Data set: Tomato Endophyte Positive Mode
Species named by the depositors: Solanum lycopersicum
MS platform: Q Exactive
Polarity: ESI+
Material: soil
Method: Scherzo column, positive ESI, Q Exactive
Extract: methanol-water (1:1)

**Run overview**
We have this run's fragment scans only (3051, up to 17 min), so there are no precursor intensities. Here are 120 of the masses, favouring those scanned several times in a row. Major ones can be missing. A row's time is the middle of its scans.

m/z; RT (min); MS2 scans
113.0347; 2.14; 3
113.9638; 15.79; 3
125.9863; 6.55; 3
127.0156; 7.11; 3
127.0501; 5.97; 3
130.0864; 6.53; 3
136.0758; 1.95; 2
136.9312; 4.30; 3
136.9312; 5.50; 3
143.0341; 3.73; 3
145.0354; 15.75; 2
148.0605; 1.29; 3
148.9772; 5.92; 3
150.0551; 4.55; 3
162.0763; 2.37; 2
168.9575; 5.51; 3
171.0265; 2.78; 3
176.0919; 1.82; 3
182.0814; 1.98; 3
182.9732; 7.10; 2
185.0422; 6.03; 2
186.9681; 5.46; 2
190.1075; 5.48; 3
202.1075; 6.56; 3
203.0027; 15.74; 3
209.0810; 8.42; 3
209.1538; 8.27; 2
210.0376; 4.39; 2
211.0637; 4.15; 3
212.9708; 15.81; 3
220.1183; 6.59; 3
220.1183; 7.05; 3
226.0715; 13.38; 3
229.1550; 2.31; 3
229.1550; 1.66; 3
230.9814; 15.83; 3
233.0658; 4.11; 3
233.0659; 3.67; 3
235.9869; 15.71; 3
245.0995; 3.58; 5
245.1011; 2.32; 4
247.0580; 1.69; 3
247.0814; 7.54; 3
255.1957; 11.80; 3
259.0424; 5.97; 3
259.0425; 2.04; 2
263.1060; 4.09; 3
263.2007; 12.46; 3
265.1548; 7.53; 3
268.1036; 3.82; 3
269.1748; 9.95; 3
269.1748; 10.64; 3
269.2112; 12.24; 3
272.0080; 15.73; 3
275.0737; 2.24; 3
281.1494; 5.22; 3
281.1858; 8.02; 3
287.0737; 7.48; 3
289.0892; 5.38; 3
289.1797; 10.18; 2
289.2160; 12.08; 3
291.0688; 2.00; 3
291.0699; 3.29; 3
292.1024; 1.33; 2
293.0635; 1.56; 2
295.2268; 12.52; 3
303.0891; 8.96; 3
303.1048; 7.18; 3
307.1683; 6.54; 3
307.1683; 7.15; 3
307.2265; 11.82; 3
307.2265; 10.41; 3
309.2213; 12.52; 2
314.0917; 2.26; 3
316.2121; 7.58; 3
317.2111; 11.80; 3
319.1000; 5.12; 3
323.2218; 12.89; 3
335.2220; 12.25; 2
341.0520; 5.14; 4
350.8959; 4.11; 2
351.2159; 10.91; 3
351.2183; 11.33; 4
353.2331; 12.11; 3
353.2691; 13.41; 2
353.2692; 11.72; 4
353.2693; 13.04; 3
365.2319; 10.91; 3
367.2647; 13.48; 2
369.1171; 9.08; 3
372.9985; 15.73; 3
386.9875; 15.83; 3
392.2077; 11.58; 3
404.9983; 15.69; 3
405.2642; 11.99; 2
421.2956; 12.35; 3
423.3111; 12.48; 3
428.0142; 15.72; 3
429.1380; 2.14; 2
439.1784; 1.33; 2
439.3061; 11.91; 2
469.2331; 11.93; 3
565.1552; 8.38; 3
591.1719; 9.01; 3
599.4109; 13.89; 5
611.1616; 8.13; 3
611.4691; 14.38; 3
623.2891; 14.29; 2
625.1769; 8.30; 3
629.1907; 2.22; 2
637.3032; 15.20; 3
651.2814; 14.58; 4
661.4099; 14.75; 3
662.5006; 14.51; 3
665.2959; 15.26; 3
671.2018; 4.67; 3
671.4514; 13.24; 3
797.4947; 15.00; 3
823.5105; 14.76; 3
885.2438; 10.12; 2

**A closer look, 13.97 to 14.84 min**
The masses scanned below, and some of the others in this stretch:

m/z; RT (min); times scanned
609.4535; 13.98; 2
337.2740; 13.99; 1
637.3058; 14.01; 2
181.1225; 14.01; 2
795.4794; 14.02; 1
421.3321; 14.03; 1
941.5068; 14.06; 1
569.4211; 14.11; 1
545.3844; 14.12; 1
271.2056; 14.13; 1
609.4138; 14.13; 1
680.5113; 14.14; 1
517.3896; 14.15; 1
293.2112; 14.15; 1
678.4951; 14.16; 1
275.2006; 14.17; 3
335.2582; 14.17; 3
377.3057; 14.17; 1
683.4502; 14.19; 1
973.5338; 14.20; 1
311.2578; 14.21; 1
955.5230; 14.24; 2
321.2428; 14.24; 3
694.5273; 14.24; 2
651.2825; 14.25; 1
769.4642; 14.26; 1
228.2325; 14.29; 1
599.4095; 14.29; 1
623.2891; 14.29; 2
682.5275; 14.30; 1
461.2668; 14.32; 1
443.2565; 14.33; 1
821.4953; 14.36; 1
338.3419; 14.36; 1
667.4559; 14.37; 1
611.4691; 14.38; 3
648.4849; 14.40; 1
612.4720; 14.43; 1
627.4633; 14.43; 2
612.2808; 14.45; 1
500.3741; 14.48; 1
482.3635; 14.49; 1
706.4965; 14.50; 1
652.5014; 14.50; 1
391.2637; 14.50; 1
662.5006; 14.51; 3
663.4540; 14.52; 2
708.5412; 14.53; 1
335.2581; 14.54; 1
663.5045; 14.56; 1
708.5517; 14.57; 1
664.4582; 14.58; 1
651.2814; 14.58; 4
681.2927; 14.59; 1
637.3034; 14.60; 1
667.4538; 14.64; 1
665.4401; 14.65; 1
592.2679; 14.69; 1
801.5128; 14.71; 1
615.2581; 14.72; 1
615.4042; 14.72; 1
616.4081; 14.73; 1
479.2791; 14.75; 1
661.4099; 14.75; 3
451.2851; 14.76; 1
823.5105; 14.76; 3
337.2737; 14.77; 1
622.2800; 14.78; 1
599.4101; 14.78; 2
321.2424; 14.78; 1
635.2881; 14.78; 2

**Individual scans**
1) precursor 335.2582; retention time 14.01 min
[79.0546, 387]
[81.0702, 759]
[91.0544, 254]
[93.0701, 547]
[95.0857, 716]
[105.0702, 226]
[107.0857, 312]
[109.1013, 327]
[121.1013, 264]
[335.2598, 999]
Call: Ion formula C21H35O3+; adduct and structure open.
Peaks: m/z 79.0546 C6H7+ | m/z 81.0702 C6H9+ | m/z 91.0544 C7H7+ | m/z 93.0701 C7H9+ | m/z 95.0857 C7H11+ | m/z 105.0702 C8H9+ | m/z 107.0857 C8H11+ | m/z 109.1013 C8H13+ | m/z 121.1013 C9H13+ | m/z 335.2598 C21H35O3+ (precursor)

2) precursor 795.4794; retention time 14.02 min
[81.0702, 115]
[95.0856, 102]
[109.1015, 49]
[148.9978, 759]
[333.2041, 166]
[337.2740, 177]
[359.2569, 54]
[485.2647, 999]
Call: Small ions: 95.0856 C7H11+, 81.0702 C6H9+.

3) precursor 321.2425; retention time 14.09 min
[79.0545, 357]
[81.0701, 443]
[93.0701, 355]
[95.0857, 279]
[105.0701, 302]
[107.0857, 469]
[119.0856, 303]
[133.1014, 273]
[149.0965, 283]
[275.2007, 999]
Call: Ion formula C20H33O3+; adduct and structure open.
Peaks: m/z 79.0545 C6H7+ | m/z 81.0701 C6H9+ | m/z 93.0701 C7H9+ | m/z 95.0857 C7H11+ | m/z 105.0701 C8H9+ | m/z 107.0857 C8H11+ | m/z 119.0856 C9H11+ | m/z 133.1014 C10H13+ | m/z 149.0965 C10H13O+ | m/z 275.2007 C18H27O2+

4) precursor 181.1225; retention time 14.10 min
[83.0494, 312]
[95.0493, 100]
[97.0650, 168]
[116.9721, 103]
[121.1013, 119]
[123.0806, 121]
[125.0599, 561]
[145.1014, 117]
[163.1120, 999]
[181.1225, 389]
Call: Likely formula C11H16O2 ([M+H]+, ion C11H17O2+).
Possible structures for C11H16O2 [M+H]+ (probability): 3-methyl-1-(7-oxabicyclo[2.2.1]heptan-2-yl)but-2-en-1-one, CC(C)=CC(=O)C1CC2CCC1O2: 0.10 | 2,2-dimethyl-5,6,7,8-tetrahydro-3H-chromen-4-one, CC1(C)CC(=O)C2=C(CCCC2)O1: 0.06 | CC(C)=CC(=O)CC1CCCC1=O (in silico): 0.03 | none of these: 0.81
Peaks: m/z 83.0494 C5H7O+ | m/z 95.0493 C6H7O+ | m/z 97.0650 C6H9O+ | m/z 121.1013 C9H13+ | m/z 123.0806 C8H11O+ | m/z 125.0599 C7H9O2+ | m/z 145.1014 C11H13+ | m/z 163.1120 C11H15O+ | m/z 181.1225 C11H17O2+ (precursor)

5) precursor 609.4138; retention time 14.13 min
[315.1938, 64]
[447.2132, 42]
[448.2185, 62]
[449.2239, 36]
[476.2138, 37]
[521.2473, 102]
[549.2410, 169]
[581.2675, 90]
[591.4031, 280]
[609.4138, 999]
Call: Likely formula C36H58O6 ([M+Na]+, ion C36H58NaO6+).

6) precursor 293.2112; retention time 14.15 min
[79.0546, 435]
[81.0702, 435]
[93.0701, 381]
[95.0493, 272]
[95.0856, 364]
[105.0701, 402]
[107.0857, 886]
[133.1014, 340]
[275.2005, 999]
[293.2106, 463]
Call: Ion formula C18H29O3+; adduct and structure open. Likely class: Fatty Acyls.
Peaks: m/z 79.0546 C6H7+ | m/z 81.0702 C6H9+ | m/z 93.0701 C7H9+ | m/z 95.0493 C6H7O+ | m/z 95.0856 C7H11+ | m/z 105.0701 C8H9+ | m/z 107.0857 C8H11+ | m/z 133.1014 C10H13+ | m/z 275.2005 C18H27O2+ | m/z 293.2106 C18H29O3+ (precursor)

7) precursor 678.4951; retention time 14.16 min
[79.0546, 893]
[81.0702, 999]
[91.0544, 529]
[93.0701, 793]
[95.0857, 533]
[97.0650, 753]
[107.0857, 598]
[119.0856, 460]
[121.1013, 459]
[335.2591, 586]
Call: Best ion formula, uncertain: C39H68NO8+.
Peaks: m/z 79.0546 C6H7+ | m/z 81.0702 C6H9+ | m/z 91.0544 C7H7+ | m/z 93.0701 C7H9+ | m/z 95.0857 C7H11+ | m/z 97.0650 C6H9O+ | m/z 107.0857 C8H11+ | m/z 119.0856 C9H11+ | m/z 121.1013 C9H13+ | m/z 335.2591 C21H35O3+

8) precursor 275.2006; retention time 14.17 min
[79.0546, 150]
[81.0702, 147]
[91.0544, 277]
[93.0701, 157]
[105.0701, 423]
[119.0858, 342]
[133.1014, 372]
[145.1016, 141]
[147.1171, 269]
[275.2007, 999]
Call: Ion formula C18H27O2+; adduct and structure open. Likely class: Fatty Acyls.
Peaks: m/z 79.0546 C6H7+ | m/z 81.0702 C6H9+ | m/z 91.0544 C7H7+ | m/z 93.0701 C7H9+ | m/z 105.0701 C8H9+ | m/z 119.0858 C9H11+ | m/z 133.1014 C10H13+ | m/z 145.1016 C11H13+ | m/z 147.1171 C11H15+ | m/z 275.2007 C18H27O2+ (precursor)

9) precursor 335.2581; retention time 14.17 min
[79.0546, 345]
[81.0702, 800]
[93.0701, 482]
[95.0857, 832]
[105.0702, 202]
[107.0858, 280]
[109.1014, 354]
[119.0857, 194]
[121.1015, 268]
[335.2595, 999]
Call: Ion formula C21H35O3+; adduct and structure open.
Peaks: m/z 79.0546 C6H7+ | m/z 81.0702 C6H9+ | m/z 93.0701 C7H9+ | m/z 95.0857 C7H11+ | m/z 105.0702 C8H9+ | m/z 107.0858 C8H11+ | m/z 109.1014 C8H13+ | m/z 119.0857 C9H11+ | m/z 121.1015 C9H13+ | m/z 335.2595 C21H35O3+ (precursor)

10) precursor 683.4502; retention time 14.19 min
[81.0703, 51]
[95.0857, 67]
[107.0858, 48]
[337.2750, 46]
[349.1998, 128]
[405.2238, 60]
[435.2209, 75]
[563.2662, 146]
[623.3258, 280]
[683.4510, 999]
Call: Small ions: 107.0858 C8H11+, 95.0857 C7H11+, 81.0703 C6H9+.

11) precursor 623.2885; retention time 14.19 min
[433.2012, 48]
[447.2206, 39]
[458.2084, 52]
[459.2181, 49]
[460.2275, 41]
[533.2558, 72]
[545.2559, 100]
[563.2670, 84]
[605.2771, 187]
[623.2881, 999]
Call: Likely formula C36H38N4O6 ([M+H]+, ion C36H39N4O6+). Likely class: Tetrapyrroles and derivatives.
Peaks: m/z 447.2206 C31H29NO2+• | m/z 458.2084 C27H28N3O4+ | m/z 460.2275 C32H30NO2+ | m/z 533.2558 C33H33N4O3+ | m/z 545.2559 C34H33N4O3+ | m/z 563.2670 C34H35N4O4+ | m/z 605.2771 C36H37N4O5+ | m/z 623.2881 C36H39N4O6+ (precursor)

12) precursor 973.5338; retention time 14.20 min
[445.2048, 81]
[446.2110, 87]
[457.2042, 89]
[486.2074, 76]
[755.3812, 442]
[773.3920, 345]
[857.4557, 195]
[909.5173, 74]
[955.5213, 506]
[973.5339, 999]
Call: Losses from the precursor: H2O to 955.5213, CH2O2 + H2O to 909.5173.

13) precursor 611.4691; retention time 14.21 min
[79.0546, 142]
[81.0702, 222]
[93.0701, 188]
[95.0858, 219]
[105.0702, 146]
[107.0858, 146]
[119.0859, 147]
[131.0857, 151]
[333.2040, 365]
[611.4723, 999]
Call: Small ions: 131.0857 C10H11+, 119.0859 C9H11+, 107.0858 C8H11+, 105.0702 C8H9+, 95.0858 C7H11+, 93.0701 C7H9+, 81.0702 C6H9+, 79.0546 C6H7+.

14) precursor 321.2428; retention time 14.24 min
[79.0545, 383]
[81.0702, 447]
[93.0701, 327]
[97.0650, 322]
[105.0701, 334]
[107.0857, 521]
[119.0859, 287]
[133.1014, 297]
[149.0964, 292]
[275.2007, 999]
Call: Ion formula C20H33O3+; adduct and structure open.
Peaks: m/z 79.0545 C6H7+ | m/z 81.0702 C6H9+ | m/z 93.0701 C7H9+ | m/z 97.0650 C6H9O+ | m/z 105.0701 C8H9+ | m/z 107.0857 C8H11+ | m/z 119.0859 C9H11+ | m/z 133.1014 C10H13+ | m/z 149.0964 C10H13O+ | m/z 275.2007 C18H27O2+

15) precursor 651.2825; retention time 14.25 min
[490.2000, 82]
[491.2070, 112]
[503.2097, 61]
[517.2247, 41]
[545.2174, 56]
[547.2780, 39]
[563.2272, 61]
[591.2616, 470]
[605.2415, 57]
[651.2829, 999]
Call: Likely formula C37H38N4O7 ([M+H]+, ion C37H39N4O7+). Likely class: Tetrapyrroles and derivatives.
Peaks: m/z 503.2097 C31H27N4O3+ | m/z 545.2174 C33H29N4O4+ | m/z 591.2616 C35H35N4O5+ | m/z 605.2415 C35H33N4O6+ | m/z 651.2829 C37H39N4O7+ (precursor)

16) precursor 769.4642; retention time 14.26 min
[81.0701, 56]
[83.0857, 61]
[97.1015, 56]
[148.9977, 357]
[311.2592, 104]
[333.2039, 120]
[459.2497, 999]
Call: Small ions: 97.1015 C7H13+, 83.0857 C6H11+, 81.0701 C6H9+.

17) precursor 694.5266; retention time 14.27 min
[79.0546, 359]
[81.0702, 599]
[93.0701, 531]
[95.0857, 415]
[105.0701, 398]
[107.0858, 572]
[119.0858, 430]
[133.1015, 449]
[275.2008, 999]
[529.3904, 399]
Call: Best ion formula, uncertain: C40H72NO8+. A better scan would help confirm this.
Peaks: m/z 79.0546 C6H7+ | m/z 81.0702 C6H9+ | m/z 93.0701 C7H9+ | m/z 95.0857 C7H11+ | m/z 105.0701 C8H9+ | m/z 107.0858 C8H11+ | m/z 119.0858 C9H11+ | m/z 133.1015 C10H13+ | m/z 275.2008 C18H27O2+

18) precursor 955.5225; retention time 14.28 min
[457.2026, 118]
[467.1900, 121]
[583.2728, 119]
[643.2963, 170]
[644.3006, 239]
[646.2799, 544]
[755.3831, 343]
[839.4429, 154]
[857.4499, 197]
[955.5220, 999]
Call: Not annotated.

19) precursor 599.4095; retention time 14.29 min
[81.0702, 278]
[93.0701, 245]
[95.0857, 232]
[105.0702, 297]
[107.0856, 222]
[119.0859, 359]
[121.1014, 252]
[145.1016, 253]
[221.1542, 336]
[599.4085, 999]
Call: Ion formula C40H55O4+; adduct and structure open. Likely class: Prenol lipids.
Peaks: m/z 81.0702 C6H9+ | m/z 93.0701 C7H9+ | m/z 95.0857 C7H11+ | m/z 105.0702 C8H9+ | m/z 107.0856 C8H11+ | m/z 119.0859 C9H11+ | m/z 121.1014 C9H13+ | m/z 145.1016 C11H13+ | m/z 221.1542 C14H21O2+ | m/z 599.4085 C40H55O4+ (precursor)

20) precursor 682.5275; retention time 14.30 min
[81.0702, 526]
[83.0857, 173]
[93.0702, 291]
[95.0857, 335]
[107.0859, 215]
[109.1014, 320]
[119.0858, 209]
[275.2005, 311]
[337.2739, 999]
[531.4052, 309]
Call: Small ions: 119.0858 C9H11+, 109.1014 C8H13+, 107.0859 C8H11+, 95.0857 C7H11+, 93.0702 C7H9+, 83.0857 C6H11+, 81.0702 C6H9+. Ranked ion formulas (unconfirmed): C39H72NO8+, score 0.32.

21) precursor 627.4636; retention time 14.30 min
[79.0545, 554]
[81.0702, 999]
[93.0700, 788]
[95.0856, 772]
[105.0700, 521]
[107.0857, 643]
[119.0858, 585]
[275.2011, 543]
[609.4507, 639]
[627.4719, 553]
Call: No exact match. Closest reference: DG 36:6 ([M+H-H2O]+ 595.4721), shifted by +31.9898 (+O2). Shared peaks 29, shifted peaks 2. Ion formula C39H63O6+. The scaffold is a hypothesis.
Peaks: m/z 79.0545 C6H7+ | m/z 81.0702 C6H9+ | m/z 93.0700 C7H9+ | m/z 95.0856 C7H11+ | m/z 105.0700 C8H9+ | m/z 107.0857 C8H11+ | m/z 119.0858 C9H11+

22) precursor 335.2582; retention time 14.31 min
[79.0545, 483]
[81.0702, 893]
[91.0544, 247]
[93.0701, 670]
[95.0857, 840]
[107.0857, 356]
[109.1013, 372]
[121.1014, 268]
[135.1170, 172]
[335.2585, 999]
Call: Ion formula C21H35O3+; adduct and structure open.
Peaks: m/z 79.0545 C6H7+ | m/z 81.0702 C6H9+ | m/z 91.0544 C7H7+ | m/z 93.0701 C7H9+ | m/z 95.0857 C7H11+ | m/z 107.0857 C8H11+ | m/z 109.1013 C8H13+ | m/z 121.1014 C9H13+ | m/z 135.1170 C10H15+ | m/z 335.2585 C21H35O3+ (precursor)

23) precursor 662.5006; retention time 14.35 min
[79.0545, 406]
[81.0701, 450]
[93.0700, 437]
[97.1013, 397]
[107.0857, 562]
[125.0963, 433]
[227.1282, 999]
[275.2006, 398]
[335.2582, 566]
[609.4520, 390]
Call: Ranked ion formulas (unconfirmed): C39H68NO7+, score 0.69. Assuming C39H68NO7+: peaks explained: 609.4520 C39H61O5+, 335.2582 C21H35O3+, 275.2006 C18H27O2+, 227.1282 C12H19O4+, 125.0963 C8H13O+, 107.0857 C8H11+, 97.1013 C7H13+, 93.0700 C7H9+, 81.0701 C6H9+, 79.0545 C6H7+.

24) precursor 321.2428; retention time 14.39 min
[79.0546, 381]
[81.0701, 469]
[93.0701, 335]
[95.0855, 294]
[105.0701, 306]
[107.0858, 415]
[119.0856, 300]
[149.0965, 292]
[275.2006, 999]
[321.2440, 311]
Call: Ion formula C20H33O3+; adduct and structure open.
Peaks: m/z 79.0546 C6H7+ | m/z 81.0701 C6H9+ | m/z 93.0701 C7H9+ | m/z 95.0855 C7H11+ | m/z 105.0701 C8H9+ | m/z 107.0858 C8H11+ | m/z 119.0856 C9H11+ | m/z 149.0965 C10H13O+ | m/z 275.2006 C18H27O2+ | m/z 321.2440 C20H33O3+ (precursor)

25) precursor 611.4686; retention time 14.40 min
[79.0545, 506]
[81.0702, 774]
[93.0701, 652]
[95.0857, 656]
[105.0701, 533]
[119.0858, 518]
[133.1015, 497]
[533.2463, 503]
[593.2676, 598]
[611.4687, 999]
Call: Ion formula C39H63O5+; adduct and structure open.
Peaks: m/z 79.0545 C6H7+ | m/z 81.0702 C6H9+ | m/z 93.0701 C7H9+ | m/z 95.0857 C7H11+ | m/z 105.0701 C8H9+ | m/z 119.0858 C9H11+ | m/z 133.1015 C10H13+ | m/z 611.4687 C39H63O5+ (precursor)

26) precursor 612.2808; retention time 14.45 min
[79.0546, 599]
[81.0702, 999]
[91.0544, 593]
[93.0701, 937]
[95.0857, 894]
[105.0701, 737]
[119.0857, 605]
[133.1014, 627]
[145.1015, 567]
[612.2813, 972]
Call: Ranked ion formulas (unconfirmed): C33H42NO10+, score 0.80. Assuming C33H42NO10+: assigned ions: 145.1015 C11H13+, 133.1014 C10H13+, 119.0857 C9H11+, 105.0701 C8H9+, 95.0857 C7H11+, 93.0701 C7H9+, 91.0544 C7H7+, 81.0702 C6H9+, 79.0546 C6H7+.

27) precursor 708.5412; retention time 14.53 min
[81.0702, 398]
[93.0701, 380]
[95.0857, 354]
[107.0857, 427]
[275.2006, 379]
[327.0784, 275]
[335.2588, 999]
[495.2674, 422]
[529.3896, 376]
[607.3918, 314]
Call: Small ions: 107.0857 C8H11+, 95.0857 C7H11+, 93.0701 C7H9+, 81.0702 C6H9+.

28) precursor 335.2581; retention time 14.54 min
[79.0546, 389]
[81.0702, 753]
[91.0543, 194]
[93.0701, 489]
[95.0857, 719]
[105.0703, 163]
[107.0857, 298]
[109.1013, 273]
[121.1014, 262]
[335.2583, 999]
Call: Ion formula C21H35O3+; adduct and structure open.
Peaks: m/z 79.0546 C6H7+ | m/z 81.0702 C6H9+ | m/z 91.0543 C7H7+ | m/z 93.0701 C7H9+ | m/z 95.0857 C7H11+ | m/z 105.0703 C8H9+ | m/z 107.0857 C8H11+ | m/z 109.1013 C8H13+ | m/z 121.1014 C9H13+ | m/z 335.2583 C21H35O3+ (precursor)

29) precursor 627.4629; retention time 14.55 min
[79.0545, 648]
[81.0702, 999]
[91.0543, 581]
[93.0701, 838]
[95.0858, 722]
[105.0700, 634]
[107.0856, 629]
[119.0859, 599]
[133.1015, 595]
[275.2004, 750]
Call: Best ion formula, uncertain: C39H63O6+.
Peaks: m/z 79.0545 C6H7+ | m/z 81.0702 C6H9+ | m/z 91.0543 C7H7+ | m/z 93.0701 C7H9+ | m/z 95.0858 C7H11+ | m/z 105.0700 C8H9+ | m/z 107.0856 C8H11+ | m/z 119.0859 C9H11+ | m/z 133.1015 C10H13+ | m/z 275.2004 C18H27O2+

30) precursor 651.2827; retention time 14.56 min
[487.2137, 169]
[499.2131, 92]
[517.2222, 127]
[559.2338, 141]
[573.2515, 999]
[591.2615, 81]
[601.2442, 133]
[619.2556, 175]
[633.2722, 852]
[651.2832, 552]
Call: Likely formula C37H38N4O7 ([M+H]+, ion C37H39N4O7+). Likely class: Tetrapyrroles and derivatives.
Peaks: m/z 559.2338 C34H31N4O4+ | m/z 573.2515 C35H33N4O4+ | m/z 591.2615 C35H35N4O5+ | m/z 601.2442 C36H33N4O5+ | m/z 619.2556 C36H35N4O6+ | m/z 633.2722 C37H37N4O6+ | m/z 651.2832 C37H39N4O7+ (precursor)

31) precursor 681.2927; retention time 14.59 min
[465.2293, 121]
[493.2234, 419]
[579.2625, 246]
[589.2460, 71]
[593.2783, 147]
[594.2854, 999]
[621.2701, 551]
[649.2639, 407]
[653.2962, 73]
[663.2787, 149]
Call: Best ion formula, uncertain: C38H41N4O8+. Likely class: Tetrapyrroles and derivatives.
Peaks: m/z 589.2460 C35H33N4O5+ | m/z 594.2854 C37H40NO6+ | m/z 621.2701 C36H37N4O6+ | m/z 649.2639 C37H37N4O7+ | m/z 653.2962 C37H41N4O7+

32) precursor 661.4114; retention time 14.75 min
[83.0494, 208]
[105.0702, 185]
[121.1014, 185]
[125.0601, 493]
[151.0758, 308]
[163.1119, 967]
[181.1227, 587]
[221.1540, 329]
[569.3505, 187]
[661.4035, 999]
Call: Ranked ion formulas (unconfirmed): C41H57O7+, score 0.52. Top candidate: [M+H]+ of C41H56O7. Assuming C41H57O7+: assigned product ions: 569.3505 C34H49O7+, 221.1540 C14H21O2+, 181.1227 C11H17O2+, 163.1119 C11H15O+, 151.0758 C9H11O2+, 125.0601 C7H9O2+, 121.1014 C9H13+, 105.0702 C8H9+, 83.0494 C5H7O+.

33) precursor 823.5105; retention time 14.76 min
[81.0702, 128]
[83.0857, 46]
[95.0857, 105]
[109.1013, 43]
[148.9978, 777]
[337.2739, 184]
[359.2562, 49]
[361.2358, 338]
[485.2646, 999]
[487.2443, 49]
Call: Small ions: 95.0857 C7H11+, 81.0702 C6H9+.

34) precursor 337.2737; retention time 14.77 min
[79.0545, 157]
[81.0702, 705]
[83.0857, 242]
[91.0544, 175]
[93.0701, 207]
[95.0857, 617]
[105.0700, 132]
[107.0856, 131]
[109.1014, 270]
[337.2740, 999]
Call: Ion formula C21H37O3+; adduct and structure open.
Peaks: m/z 79.0545 C6H7+ | m/z 81.0702 C6H9+ | m/z 83.0857 C6H11+ | m/z 91.0544 C7H7+ | m/z 93.0701 C7H9+ | m/z 95.0857 C7H11+ | m/z 105.0700 C8H9+ | m/z 107.0856 C8H11+ | m/z 109.1014 C8H13+ | m/z 337.2740 C21H37O3+ (precursor)

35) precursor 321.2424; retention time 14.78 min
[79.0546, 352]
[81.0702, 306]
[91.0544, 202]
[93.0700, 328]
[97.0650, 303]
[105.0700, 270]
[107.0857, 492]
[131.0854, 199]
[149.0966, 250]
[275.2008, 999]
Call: Tentatively the lipid FA 18:4;O ethyl ester (C20H32O3, [M+H]+).
Peaks: m/z 79.0546 C6H7+ | m/z 81.0702 C6H9+ | m/z 91.0544 C7H7+ | m/z 93.0700 C7H9+ | m/z 97.0650 C6H9O+ | m/z 105.0700 C8H9+ | m/z 107.0857 C8H11+ | m/z 131.0854 C10H11+ | m/z 149.0966 C10H13O+ | m/z 275.2008 C18H27O2+

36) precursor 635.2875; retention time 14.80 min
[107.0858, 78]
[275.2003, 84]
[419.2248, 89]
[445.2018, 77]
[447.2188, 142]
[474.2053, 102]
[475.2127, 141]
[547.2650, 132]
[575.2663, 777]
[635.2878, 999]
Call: Best ion formula, uncertain: C37H39N4O6+. A better scan would help confirm this.
Possible structures for C37H38N4O6 [M+H]+ (probability): C=Cc1c(C)c2cc3[nH]c(cc4nc(c(CC(=O)OC)c5nc(cc1[nH]2)C(C)=C5C(=O)OC)C(CCC(=O)OC)=C4C)c(C)c3C=C: 0.26 | none of these: 0.74
Peaks: m/z 107.0858 C8H11+ | m/z 275.2003 C18H27O2+ | m/z 575.2663 C35H35N4O4+ | m/z 635.2878 C37H39N4O6+ (precursor)

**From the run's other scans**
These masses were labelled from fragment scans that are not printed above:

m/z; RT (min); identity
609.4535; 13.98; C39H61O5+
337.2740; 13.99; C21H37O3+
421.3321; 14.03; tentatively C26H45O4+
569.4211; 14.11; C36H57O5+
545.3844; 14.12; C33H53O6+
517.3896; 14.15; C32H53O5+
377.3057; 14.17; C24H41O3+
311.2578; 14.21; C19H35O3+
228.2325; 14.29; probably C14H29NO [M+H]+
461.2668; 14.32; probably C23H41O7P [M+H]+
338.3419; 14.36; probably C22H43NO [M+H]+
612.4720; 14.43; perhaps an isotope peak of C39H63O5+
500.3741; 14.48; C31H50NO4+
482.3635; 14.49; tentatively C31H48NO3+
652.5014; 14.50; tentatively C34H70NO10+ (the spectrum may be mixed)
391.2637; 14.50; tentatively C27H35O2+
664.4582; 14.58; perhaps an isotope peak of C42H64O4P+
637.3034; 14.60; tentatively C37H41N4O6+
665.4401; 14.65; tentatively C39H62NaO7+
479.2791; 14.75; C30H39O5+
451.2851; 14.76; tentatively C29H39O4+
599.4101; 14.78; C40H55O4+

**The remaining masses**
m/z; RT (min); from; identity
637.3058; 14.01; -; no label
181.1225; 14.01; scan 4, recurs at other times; probably C11H16O2 [M+H]+ (perhaps background, or a peak's tail)
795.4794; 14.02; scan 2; no label
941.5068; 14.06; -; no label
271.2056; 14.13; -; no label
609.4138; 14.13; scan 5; probably C36H58O6 [M+Na]+
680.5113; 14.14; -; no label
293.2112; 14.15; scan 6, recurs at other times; C18H29O3+ (perhaps background, or a peak's tail)
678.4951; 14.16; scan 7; tentatively C39H68NO8+
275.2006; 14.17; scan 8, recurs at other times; C18H27O2+ (perhaps background, or a peak's tail)
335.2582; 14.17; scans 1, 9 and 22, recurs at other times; C21H35O3+ (perhaps background, or a peak's tail)
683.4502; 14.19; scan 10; no label
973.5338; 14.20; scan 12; no label
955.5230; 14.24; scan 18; no label
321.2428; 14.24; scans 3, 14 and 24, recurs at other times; C20H33O3+ (perhaps background, or a peak's tail)
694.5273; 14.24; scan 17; tentatively C40H72NO8+
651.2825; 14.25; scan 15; probably C37H38N4O7 [M+H]+
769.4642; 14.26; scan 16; no label
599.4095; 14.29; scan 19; C40H55O4+
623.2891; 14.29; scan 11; probably C36H38N4O6 [M+H]+
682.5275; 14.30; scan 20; no label
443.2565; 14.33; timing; probably [M+H-H2O]+ of the molecule that gives 461.2668 (C23H41O7P)
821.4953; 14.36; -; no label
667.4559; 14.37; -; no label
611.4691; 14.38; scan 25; C39H63O5+
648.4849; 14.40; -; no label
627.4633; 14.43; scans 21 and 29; C39H63O6+
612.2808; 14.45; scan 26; no label
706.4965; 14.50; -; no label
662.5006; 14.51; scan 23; no label
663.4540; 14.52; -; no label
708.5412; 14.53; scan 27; no label
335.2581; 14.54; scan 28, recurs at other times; C21H35O3+ (perhaps background, or a peak's tail)
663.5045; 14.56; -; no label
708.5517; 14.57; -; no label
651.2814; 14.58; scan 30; probably C37H38N4O7 [M+H]+
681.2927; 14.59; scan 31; tentatively C38H41N4O8+
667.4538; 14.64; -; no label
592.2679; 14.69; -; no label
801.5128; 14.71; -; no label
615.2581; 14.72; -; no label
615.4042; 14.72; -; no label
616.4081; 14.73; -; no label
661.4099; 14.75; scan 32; no label
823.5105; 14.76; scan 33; no label
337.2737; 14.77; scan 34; C21H37O3+
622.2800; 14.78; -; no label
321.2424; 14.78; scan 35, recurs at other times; tentatively FA 18:4;O ethyl ester, C20H32O3 [M+H]+ (perhaps background, or a peak's tail)
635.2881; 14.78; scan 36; tentatively C37H39N4O6+

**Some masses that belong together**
- At 14.32 min, 2 masses probably come from one molecule, C23H41O7P: 461.2668 [M+H]+ and 443.2565 [M+H-H2O]+.